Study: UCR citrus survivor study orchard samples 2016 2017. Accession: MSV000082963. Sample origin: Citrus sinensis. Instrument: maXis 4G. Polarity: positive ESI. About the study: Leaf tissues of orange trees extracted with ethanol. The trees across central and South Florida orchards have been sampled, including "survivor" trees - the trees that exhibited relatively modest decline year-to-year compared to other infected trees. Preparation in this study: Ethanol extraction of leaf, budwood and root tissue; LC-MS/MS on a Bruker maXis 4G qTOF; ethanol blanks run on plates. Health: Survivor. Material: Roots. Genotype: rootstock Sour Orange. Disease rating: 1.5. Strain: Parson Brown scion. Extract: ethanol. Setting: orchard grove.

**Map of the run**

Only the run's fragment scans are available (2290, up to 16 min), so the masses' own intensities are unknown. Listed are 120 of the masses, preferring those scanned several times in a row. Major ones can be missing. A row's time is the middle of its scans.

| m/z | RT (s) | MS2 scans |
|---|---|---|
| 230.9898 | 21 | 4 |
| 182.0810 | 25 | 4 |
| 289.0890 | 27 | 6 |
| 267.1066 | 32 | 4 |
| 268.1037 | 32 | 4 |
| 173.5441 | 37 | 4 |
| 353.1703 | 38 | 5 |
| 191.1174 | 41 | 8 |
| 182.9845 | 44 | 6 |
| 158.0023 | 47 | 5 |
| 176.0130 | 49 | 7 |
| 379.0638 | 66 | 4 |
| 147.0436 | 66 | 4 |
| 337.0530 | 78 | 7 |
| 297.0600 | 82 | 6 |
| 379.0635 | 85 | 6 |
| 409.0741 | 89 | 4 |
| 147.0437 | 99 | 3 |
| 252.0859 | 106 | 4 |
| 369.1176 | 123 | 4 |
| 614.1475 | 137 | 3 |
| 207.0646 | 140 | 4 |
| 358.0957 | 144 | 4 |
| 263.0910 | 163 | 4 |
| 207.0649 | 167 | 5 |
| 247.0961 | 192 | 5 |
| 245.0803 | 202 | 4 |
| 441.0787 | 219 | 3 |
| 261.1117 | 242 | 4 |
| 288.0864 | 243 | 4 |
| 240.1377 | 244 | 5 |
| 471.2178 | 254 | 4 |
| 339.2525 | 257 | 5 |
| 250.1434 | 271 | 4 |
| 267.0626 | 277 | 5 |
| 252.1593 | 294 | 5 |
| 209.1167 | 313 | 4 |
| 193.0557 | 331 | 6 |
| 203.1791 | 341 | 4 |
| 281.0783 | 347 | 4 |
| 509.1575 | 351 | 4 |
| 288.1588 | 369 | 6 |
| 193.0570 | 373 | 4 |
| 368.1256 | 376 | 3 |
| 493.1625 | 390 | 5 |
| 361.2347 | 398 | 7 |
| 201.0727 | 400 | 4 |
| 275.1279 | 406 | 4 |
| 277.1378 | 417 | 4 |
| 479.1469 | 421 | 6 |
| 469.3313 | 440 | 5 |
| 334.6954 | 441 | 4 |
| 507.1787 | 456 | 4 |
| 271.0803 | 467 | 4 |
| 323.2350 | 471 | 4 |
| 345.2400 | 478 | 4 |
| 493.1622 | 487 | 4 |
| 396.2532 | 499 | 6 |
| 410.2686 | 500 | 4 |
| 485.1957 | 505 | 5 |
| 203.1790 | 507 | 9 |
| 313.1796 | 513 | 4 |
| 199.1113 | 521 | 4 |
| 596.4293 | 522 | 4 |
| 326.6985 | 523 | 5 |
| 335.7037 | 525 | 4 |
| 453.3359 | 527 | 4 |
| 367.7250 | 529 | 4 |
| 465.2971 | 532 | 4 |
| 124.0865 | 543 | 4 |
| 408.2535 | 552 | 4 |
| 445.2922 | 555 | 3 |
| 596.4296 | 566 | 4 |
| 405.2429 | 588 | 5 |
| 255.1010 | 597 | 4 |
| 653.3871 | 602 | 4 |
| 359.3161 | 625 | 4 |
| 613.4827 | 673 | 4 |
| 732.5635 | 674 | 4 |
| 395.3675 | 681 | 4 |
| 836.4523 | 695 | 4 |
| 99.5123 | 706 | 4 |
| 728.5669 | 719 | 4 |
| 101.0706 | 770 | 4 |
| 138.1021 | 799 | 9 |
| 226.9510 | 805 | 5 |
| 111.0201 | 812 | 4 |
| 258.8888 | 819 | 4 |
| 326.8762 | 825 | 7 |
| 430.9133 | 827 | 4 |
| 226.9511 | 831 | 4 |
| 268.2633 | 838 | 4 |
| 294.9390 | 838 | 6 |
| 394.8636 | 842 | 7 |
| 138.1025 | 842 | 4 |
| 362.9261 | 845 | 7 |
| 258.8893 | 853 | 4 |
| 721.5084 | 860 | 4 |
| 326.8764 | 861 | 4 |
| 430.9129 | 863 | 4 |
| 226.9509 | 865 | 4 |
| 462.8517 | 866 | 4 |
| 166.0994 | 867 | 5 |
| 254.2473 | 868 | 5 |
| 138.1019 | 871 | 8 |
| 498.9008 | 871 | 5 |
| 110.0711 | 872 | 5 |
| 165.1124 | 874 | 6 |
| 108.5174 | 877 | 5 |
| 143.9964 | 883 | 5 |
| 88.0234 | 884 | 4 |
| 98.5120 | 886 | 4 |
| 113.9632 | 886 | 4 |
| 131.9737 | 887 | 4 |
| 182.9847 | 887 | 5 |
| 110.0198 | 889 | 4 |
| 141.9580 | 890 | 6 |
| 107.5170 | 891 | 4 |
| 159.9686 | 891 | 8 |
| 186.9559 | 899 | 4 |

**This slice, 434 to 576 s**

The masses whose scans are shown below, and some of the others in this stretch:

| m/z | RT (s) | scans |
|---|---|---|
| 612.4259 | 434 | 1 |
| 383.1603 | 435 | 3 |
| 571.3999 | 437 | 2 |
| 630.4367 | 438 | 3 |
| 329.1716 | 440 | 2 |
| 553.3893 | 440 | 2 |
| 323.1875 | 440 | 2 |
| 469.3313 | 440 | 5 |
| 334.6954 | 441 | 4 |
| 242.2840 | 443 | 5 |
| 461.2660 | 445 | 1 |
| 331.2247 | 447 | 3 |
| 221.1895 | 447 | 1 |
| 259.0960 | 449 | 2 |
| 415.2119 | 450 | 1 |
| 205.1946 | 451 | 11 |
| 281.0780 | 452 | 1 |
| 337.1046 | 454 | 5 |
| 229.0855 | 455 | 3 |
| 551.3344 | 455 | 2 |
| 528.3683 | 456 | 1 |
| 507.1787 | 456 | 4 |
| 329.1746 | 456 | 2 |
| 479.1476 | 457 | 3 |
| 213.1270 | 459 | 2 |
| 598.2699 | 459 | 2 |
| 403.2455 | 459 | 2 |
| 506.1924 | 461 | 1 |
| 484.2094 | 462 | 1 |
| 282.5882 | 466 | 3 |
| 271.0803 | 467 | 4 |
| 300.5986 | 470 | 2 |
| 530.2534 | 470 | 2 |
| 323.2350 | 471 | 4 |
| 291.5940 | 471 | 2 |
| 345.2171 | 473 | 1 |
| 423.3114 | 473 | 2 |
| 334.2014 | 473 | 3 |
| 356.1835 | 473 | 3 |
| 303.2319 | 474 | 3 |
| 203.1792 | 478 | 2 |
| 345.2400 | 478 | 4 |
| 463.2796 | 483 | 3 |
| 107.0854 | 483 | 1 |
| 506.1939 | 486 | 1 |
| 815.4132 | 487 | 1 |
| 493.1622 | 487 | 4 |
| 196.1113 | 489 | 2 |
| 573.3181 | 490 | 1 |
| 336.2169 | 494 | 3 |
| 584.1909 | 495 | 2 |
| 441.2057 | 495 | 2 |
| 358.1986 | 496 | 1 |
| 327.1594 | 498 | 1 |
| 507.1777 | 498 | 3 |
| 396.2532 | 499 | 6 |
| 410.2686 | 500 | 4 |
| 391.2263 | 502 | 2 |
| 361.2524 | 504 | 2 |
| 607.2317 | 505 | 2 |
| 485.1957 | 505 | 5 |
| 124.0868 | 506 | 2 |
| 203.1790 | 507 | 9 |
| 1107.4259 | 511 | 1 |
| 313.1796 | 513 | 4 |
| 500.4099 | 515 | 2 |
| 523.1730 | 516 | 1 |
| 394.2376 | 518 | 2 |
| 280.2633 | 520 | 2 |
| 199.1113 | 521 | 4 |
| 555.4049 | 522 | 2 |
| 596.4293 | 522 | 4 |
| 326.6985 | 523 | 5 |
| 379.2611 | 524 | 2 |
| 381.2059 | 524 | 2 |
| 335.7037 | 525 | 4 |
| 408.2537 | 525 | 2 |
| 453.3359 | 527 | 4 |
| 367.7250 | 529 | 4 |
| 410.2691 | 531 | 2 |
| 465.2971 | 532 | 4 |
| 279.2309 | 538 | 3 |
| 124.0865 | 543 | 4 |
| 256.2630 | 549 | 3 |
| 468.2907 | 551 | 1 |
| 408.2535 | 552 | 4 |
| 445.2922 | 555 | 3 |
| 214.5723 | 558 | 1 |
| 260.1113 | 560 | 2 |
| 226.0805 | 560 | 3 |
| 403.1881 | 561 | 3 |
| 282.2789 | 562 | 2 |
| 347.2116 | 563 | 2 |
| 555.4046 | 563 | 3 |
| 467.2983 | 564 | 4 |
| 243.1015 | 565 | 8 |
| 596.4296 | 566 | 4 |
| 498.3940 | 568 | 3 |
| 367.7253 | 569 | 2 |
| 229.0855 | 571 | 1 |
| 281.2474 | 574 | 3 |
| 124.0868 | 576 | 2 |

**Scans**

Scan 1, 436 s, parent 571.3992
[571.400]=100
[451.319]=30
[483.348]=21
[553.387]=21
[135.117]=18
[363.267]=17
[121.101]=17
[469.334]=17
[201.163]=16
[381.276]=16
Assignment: The ion is C35H55O6+. Confidence 0.99.
Annotated peaks:
- 121.101 C9H13+
- 135.117 C10H15+
- 201.163 C15H21+
- 363.267 C26H35O+
- 451.319 C30H43O3+
- 483.348 C31H47O4+
- 553.387 C35H53O5+
- 571.400 C35H55O6+ precursor

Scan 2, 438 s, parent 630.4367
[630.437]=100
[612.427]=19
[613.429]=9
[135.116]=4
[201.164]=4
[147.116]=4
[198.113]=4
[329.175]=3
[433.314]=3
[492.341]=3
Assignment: Losses from the precursor: H2O to 612.427. By mass alone: 147.116 C11H15+, 135.116 C10H15+.

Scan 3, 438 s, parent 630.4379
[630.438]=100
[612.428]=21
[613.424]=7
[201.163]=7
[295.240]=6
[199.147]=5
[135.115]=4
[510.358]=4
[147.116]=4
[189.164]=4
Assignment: Losses from the precursor: H2O to 612.428. By mass alone: 147.116 C11H15+.

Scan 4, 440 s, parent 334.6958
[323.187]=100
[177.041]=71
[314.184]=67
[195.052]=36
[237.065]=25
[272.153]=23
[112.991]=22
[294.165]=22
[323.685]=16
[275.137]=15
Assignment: Not annotated.

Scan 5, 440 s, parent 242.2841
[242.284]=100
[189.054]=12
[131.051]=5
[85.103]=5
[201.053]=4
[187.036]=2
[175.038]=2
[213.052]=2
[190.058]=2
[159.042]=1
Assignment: The ion is C16H36N+. This scan alone may not settle the call.

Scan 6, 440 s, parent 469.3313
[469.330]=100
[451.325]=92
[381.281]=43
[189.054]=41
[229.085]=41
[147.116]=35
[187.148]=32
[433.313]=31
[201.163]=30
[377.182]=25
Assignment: The ion is C30H45O4+. This scan alone may not settle the call.

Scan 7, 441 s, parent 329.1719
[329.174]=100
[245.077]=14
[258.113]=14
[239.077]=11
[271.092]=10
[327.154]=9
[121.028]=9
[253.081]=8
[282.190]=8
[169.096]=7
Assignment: Ion formula probably C18H26NaO4+.

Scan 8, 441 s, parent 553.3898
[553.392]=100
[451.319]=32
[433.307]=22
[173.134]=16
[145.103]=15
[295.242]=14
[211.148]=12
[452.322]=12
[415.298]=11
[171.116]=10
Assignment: By mass alone: 171.116 C13H15+.

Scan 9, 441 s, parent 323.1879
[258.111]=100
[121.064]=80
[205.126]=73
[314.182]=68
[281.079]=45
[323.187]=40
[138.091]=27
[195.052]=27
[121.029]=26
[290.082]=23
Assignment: By mass alone: 138.091 C8H12NO+.

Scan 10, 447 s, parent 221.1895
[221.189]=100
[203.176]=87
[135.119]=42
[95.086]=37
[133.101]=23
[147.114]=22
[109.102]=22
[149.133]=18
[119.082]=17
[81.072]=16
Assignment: The ion is C15H25O+.

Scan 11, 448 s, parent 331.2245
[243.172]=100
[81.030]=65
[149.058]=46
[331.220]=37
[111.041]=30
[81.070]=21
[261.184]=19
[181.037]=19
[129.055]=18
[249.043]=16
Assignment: Ion formula probably C19H32NaO3+. This scan alone may not settle the call. Confidence 0.68.
Annotated peaks:
- 81.030 C3H6NaO+
- 81.070 C6H9+
- 111.041 C4H8NaO2+
- 129.055 C6H9O3+
- 149.058 C7H10NaO2+
- 243.172 C15H24NaO+
- 261.184 C17H25O2+
- 331.220 C19H32NaO3+ precursor
Structure candidates for C19H32O3 [M+Na]+, most likely first:
- CC1=CC2C(CC1OC(=O)C(C)C)C(C)CCC2C(C)(C)O: 14%
- none of these: 86%

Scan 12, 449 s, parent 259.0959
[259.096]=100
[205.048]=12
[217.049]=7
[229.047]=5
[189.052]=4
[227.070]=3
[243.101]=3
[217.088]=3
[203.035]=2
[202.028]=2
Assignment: The ion is C15H15O4+. This scan alone may not settle the call.

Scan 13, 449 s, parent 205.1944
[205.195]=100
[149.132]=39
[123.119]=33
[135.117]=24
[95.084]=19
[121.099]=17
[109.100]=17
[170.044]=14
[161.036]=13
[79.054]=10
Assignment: The ion is C15H25+.

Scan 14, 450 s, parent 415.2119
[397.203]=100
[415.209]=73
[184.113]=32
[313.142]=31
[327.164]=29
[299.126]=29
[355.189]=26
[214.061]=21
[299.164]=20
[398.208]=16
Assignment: The ion is C24H31O6+. This scan alone may not settle the call.

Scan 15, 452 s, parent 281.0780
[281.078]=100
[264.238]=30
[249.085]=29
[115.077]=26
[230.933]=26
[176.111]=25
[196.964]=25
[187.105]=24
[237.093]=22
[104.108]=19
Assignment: The ion is C15H14NaO4+. Another ion of the same compound would help confirm this.

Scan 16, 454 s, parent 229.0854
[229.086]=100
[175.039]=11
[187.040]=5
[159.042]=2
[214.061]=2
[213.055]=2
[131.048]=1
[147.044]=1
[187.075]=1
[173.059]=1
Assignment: C14H13O3+; most likely C14H12O3 as [M+H]+. No structure assigned. This scan alone may not settle the call. Confidence 0.80.
Annotated peaks:
- 147.044 C9H7O2+
- 173.059 C11H9O2+
- 175.039 C10H7O3+
- 187.075 C12H11O2+
- 213.055 C13H9O3+
- 214.061 C13H10O3+•
- 229.086 C14H13O3+ precursor
Structure candidates for C14H12O3 [M+H]+, most likely first:
- Seselin, CC1(C)C=Cc2c(ccc3ccc(=O)oc23)O1: 8%
- angenomalin, C=C(C)C1Cc2c(ccc3ccc(=O)oc23)O1: 7%
- none of these: 85%

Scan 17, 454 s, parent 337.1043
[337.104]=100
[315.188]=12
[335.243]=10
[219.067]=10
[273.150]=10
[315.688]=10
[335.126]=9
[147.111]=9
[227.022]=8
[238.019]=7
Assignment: Ion formula probably C18H18NaO5+. Another ion of the same compound would help confirm this.

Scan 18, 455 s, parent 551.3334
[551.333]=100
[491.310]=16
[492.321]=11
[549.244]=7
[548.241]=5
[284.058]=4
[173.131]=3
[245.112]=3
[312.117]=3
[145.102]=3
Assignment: Ion formula probably C32H48NaO6+.

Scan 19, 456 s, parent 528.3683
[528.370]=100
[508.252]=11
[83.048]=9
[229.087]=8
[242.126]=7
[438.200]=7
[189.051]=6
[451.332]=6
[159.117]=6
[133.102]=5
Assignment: Ion formula probably C32H50NO5+. This scan alone may not settle the call.

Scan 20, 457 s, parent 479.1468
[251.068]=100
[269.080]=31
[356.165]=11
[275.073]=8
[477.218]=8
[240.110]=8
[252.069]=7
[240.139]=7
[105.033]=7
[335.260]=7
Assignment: The ion is C28H24NaO6+. This scan alone may not settle the call. Confidence 0.93.
Annotated peaks:
- 105.033 C7H5O+
- 251.068 C14H12NaO3+
- 269.080 C16H13O4+

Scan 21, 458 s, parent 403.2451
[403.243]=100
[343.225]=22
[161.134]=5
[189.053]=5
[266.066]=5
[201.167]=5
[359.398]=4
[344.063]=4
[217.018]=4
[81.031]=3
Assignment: C22H36NaO5+; most likely C22H36O5 as [M+Na]+. No structure assigned.

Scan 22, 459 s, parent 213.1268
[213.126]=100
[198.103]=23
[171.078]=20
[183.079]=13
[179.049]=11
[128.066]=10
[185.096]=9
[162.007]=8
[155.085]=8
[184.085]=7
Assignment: Ion formula probably C15H17O+.

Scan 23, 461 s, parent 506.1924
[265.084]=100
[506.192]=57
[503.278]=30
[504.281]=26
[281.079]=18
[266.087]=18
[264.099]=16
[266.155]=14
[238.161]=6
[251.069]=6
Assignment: Ion formula probably C30H29NNaO5+. Another ion of the same compound would help confirm this. Confidence 0.75.
Annotated peaks:
- 251.069 C16H11O3+
- 264.099 C15H15NNaO2+
- 265.084 C15H14NaO3+
- 281.079 C15H14NaO4+
- 506.192 C30H29NNaO5+ precursor

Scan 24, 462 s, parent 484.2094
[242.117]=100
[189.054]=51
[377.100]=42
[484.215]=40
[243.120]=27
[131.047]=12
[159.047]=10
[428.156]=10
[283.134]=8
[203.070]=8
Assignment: Ion formula probably C30H30NO5+. This scan alone may not settle the call. Confidence 0.77.
Annotated peaks:
- 189.054 C11H9O3+
- 203.070 C12H11O3+
- 242.117 C15H16NO2+
- 484.215 C30H30NO5+ precursor

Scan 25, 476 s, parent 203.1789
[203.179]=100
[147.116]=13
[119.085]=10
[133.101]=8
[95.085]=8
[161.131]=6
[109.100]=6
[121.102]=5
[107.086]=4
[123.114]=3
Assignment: The ion is C15H23+. Confidence 1.00.
Annotated peaks:
- 95.085 C7H11+
- 107.086 C8H11+
- 119.085 C9H11+
- 133.101 C10H13+
- 147.116 C11H15+
- 203.179 C15H23+ precursor

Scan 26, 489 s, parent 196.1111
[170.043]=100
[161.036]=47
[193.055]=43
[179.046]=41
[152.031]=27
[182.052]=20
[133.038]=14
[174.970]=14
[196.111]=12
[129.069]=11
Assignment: By mass alone: 129.069 C10H9+.

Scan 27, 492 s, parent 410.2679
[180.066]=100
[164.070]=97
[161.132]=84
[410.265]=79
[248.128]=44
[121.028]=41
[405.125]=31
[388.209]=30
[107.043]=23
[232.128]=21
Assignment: By mass alone: 161.132 C12H17+.

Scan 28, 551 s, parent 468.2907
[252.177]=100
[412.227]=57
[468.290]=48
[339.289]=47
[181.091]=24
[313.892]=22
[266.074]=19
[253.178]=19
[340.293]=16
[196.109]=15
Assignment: Losses from the precursor: C4H8 to 412.227.

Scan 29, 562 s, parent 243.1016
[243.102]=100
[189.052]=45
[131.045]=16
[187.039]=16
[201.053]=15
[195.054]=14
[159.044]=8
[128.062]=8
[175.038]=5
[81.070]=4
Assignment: The ion is C15H15O3+.

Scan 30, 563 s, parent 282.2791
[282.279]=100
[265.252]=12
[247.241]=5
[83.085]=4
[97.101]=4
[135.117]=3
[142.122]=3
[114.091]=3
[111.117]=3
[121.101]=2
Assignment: C18H36NO+; most likely C18H35NO as [M+H]+. No structure assigned. Confidence 0.87. Likely class: Fatty Acyls.
Annotated peaks:
- 83.085 C6H11+
- 97.101 C7H13+
- 111.117 C8H15+
- 114.091 C6H12NO+
- 121.101 C9H13+
- 135.117 C10H15+
- 142.122 C8H16NO+
- 247.241 C18H31+
- 265.252 C18H33O+
- 282.279 C18H36NO+ precursor

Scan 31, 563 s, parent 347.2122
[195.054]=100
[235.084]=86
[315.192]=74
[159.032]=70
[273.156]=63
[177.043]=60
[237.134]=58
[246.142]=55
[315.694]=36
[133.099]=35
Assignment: Not annotated.

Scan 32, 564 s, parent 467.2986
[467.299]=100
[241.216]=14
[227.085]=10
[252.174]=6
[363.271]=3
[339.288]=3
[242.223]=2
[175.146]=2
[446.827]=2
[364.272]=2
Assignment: Not annotated.

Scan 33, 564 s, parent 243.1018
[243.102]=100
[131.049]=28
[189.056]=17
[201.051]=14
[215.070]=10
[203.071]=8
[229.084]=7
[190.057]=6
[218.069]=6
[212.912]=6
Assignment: Ion formula probably C15H15O3+.

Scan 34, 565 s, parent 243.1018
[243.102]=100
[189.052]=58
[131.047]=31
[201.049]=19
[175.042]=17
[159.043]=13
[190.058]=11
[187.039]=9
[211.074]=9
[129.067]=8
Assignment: The ion is C15H15O3+. This scan alone may not settle the call.

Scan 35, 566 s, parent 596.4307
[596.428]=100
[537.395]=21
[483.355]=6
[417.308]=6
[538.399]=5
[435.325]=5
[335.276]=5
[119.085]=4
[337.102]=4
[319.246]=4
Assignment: By mass alone: 119.085 C9H11+.

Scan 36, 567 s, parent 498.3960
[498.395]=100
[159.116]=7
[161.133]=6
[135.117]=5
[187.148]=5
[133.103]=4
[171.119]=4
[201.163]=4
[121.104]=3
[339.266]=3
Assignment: Ion formula probably C32H52NO3+. This scan alone may not settle the call.

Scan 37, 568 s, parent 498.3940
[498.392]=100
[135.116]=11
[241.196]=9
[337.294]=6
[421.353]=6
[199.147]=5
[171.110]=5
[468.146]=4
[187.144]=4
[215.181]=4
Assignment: Ion formula probably C32H52NO3+.

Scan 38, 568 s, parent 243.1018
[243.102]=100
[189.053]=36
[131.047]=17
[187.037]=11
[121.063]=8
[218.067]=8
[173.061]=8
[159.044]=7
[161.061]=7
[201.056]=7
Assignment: The ion is C15H15O3+.

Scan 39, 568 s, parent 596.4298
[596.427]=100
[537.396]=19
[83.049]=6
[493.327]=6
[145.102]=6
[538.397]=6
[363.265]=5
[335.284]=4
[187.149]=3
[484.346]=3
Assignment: Ion formula probably C37H58NO5+. Another ion of the same compound would help confirm this.

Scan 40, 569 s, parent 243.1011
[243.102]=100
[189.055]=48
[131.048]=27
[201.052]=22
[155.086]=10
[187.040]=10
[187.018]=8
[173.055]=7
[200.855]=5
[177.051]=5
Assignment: The ion is C15H15O3+. Confidence 0.99.
Annotated peaks:
- 131.048 C9H7O+
- 187.040 C11H7O3+
- 189.055 C11H9O3+
- 243.102 C15H15O3+ precursor

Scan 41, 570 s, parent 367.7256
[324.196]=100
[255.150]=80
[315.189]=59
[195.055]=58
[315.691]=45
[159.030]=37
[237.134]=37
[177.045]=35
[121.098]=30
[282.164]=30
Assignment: Not annotated.

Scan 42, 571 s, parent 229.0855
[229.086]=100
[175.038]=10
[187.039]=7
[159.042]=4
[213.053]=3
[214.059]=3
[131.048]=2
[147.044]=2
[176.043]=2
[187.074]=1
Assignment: C14H13O3+; most likely C14H12O3 as [M+H]+. No structure assigned. Confidence 0.80. Likely class: Coumarins and derivatives. This scan alone may not settle the call.
Annotated peaks:
- 131.048 C9H7O+
- 147.044 C9H7O2+
- 175.038 C10H7O3+
- 187.039 C11H7O3+
- 213.053 C13H9O3+
- 229.086 C14H13O3+ precursor
Structure candidates for C14H12O3 [M+H]+, most likely first:
- Seselin, CC1(C)C=Cc2c(ccc3ccc(=O)oc23)O1: 8%
- angenomalin, C=C(C)C1Cc2c(ccc3ccc(=O)oc23)O1: 7%
- none of these: 85%

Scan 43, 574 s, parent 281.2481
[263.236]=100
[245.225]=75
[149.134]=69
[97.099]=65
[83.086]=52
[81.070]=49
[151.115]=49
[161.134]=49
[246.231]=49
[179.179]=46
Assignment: Ion formula probably C18H33O2+. Much of the strong signal is not assigned to this ion.

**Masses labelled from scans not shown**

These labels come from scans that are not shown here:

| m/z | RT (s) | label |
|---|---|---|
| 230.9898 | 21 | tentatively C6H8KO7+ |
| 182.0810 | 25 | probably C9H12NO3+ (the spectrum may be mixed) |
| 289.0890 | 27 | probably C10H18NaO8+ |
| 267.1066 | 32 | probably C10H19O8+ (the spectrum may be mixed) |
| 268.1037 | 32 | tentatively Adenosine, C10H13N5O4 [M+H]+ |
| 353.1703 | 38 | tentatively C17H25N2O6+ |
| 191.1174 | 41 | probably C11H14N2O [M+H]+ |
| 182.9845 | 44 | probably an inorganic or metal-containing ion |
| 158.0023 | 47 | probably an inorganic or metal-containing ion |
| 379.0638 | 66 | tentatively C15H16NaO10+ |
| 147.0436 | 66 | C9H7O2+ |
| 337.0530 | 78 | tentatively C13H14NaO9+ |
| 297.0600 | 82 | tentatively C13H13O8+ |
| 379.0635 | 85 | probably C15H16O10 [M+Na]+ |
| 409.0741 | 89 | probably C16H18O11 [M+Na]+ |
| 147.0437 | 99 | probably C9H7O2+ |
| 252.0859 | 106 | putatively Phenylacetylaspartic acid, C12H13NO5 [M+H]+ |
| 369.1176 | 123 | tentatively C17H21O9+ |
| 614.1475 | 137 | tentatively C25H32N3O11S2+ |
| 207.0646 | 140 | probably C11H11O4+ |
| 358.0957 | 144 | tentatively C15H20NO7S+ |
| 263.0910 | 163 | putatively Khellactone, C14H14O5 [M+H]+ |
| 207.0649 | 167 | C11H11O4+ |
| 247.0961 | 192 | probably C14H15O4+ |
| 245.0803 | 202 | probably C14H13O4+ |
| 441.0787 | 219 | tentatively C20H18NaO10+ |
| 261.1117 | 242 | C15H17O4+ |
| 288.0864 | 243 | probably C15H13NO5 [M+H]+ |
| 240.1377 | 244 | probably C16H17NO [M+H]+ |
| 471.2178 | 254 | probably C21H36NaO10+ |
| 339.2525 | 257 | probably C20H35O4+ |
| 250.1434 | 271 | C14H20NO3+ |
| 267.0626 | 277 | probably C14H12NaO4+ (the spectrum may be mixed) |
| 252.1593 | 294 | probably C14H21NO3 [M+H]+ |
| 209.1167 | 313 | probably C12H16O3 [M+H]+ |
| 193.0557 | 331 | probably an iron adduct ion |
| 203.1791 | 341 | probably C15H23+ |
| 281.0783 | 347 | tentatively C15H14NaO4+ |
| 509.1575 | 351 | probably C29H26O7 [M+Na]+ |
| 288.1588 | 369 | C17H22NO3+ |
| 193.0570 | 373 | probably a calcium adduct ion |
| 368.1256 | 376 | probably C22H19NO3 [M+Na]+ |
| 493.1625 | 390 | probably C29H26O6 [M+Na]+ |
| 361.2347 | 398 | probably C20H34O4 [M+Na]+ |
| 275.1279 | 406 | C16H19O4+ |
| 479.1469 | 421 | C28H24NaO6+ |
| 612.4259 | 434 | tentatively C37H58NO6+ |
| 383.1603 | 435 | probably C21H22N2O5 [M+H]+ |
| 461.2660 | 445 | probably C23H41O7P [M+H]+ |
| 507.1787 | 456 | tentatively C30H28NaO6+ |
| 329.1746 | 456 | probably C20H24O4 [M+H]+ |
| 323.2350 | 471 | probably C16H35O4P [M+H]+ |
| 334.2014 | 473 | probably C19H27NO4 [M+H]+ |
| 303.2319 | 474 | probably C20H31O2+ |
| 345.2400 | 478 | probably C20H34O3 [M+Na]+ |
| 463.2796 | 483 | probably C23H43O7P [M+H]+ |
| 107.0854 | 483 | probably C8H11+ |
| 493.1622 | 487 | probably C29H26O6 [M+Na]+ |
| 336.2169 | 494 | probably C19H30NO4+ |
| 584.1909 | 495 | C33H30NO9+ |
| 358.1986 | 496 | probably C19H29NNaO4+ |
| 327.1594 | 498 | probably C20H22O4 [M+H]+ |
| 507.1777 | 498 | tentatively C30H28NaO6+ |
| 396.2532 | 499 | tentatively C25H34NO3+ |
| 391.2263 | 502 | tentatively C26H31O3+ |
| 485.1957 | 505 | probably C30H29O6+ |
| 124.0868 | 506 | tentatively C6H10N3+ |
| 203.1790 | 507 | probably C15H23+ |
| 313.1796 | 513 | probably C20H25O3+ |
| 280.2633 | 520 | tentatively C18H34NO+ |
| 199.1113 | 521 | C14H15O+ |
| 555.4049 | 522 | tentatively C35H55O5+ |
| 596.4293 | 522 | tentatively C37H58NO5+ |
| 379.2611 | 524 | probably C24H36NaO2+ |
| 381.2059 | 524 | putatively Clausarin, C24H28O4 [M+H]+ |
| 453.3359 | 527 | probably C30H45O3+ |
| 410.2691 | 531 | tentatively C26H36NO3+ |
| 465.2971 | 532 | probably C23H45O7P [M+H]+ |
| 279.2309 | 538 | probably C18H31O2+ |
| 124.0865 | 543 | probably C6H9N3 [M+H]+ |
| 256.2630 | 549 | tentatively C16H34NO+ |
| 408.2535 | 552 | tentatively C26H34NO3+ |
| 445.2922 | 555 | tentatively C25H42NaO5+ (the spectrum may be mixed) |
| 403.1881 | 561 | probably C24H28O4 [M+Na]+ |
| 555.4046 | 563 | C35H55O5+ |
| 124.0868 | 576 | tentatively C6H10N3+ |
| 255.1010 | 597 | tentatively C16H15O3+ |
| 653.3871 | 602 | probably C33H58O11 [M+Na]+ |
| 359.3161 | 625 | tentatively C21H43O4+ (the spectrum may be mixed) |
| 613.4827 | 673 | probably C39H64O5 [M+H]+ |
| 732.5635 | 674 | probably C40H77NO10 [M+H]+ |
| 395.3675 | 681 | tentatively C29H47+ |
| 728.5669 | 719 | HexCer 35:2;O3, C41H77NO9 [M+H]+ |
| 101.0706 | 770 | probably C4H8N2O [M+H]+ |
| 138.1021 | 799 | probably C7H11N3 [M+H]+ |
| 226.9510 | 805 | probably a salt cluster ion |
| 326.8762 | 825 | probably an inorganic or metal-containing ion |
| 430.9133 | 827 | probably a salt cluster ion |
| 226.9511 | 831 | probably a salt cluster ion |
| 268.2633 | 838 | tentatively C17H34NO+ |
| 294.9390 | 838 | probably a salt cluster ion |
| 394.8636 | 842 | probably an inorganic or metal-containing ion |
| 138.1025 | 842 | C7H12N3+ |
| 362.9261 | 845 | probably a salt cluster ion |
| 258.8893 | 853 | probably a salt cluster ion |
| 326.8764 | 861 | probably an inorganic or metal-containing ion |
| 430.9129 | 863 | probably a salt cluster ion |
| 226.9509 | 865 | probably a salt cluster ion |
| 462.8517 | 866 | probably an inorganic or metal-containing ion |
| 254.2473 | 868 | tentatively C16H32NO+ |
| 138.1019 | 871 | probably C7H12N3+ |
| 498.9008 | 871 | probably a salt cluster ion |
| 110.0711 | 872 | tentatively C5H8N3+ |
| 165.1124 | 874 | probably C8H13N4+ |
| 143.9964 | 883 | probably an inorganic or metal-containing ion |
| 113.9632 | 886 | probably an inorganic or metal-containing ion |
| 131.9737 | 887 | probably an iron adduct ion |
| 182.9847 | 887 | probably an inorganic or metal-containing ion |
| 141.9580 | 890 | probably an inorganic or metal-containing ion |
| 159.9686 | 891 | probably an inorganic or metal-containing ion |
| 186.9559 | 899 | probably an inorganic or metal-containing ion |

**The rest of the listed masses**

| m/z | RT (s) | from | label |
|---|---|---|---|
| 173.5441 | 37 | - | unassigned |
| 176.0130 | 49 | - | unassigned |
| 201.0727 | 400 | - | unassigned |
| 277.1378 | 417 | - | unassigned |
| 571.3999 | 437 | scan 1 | C35H55O6+ |
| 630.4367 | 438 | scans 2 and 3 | unassigned |
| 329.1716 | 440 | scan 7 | tentatively C18H26NaO4+ |
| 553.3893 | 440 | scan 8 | unassigned |
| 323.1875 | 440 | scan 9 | unassigned |
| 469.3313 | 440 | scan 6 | probably C30H45O4+ |
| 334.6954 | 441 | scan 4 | unassigned |
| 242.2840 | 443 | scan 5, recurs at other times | probably C16H36N+ (perhaps background, or a peak's tail) |
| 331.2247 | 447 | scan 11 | tentatively C19H32NaO3+ |
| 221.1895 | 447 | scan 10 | probably C15H25O+ |
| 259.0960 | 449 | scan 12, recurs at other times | probably C15H15O4+ (perhaps background, or a peak's tail) |
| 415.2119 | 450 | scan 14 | probably C24H31O6+ |
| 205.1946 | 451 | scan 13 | probably C15H25+ |
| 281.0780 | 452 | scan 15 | probably C15H14NaO4+ |
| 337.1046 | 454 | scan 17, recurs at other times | tentatively C18H18NaO5+ (perhaps background, or a peak's tail) |
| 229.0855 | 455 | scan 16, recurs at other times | probably C14H12O3 [M+H]+ (perhaps background, or a peak's tail) |
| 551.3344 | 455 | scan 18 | tentatively C32H48NaO6+ |
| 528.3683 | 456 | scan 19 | tentatively C32H50NO5+ |
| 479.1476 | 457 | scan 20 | probably C28H24NaO6+ |
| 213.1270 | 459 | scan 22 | tentatively C15H17O+ |
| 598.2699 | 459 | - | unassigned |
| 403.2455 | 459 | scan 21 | probably C22H36O5 [M+Na]+ |
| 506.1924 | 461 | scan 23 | tentatively C30H29NNaO5+ |
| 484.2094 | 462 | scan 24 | tentatively C30H30NO5+ |
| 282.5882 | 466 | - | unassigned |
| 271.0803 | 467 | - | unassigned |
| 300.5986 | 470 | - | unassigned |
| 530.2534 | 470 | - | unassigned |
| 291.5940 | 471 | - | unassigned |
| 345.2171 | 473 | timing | probably [M+Na]+ of the molecule that gives 323.2350 (C16H35O4P) |
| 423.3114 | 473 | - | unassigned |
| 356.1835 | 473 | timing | probably [M+Na]+ of the molecule that gives 334.2014 (C19H27NO4) |
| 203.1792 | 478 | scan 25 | C15H23+ |
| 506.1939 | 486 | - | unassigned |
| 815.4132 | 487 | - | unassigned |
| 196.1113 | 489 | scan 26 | unassigned |
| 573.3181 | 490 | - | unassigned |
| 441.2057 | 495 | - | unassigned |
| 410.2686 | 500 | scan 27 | unassigned |
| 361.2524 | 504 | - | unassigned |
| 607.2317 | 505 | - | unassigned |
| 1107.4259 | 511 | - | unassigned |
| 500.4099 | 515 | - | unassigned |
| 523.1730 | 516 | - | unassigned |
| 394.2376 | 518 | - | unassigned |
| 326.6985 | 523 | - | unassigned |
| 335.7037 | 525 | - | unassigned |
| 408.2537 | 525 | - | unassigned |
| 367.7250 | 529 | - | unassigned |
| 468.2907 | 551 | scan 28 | unassigned |
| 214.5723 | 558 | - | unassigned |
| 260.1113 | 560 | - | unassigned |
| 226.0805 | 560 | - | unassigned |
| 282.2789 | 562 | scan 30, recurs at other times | probably C18H35NO [M+H]+ (perhaps background, or a peak's tail) |
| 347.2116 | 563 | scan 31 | unassigned |
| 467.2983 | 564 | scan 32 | unassigned |
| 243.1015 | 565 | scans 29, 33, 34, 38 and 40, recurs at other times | probably C15H15O3+ (perhaps background, or a peak's tail) |
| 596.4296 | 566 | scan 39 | tentatively C37H58NO5+ |
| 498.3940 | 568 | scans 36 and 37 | tentatively C32H52NO3+ |
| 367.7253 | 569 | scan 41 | unassigned |
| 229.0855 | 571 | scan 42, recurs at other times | probably C14H12O3 [M+H]+ (perhaps background, or a peak's tail) |
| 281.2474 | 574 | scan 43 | tentatively C18H33O2+ (the spectrum may be mixed) |
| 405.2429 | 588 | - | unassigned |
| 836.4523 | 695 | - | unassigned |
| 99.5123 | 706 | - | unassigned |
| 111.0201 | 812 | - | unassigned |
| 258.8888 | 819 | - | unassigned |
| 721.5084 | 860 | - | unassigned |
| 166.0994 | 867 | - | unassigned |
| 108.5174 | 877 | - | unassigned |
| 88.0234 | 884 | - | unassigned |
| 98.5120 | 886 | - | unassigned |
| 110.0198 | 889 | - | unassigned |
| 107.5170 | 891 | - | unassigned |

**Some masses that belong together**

- At 471 s, 2 masses probably come from one molecule, C16H35O4P: 323.2350 [M+H]+ and 345.2171 [M+Na]+.
- At 473 s, 2 masses probably come from one molecule, C19H27NO4: 334.2014 [M+H]+ and 356.1835 [M+Na]+.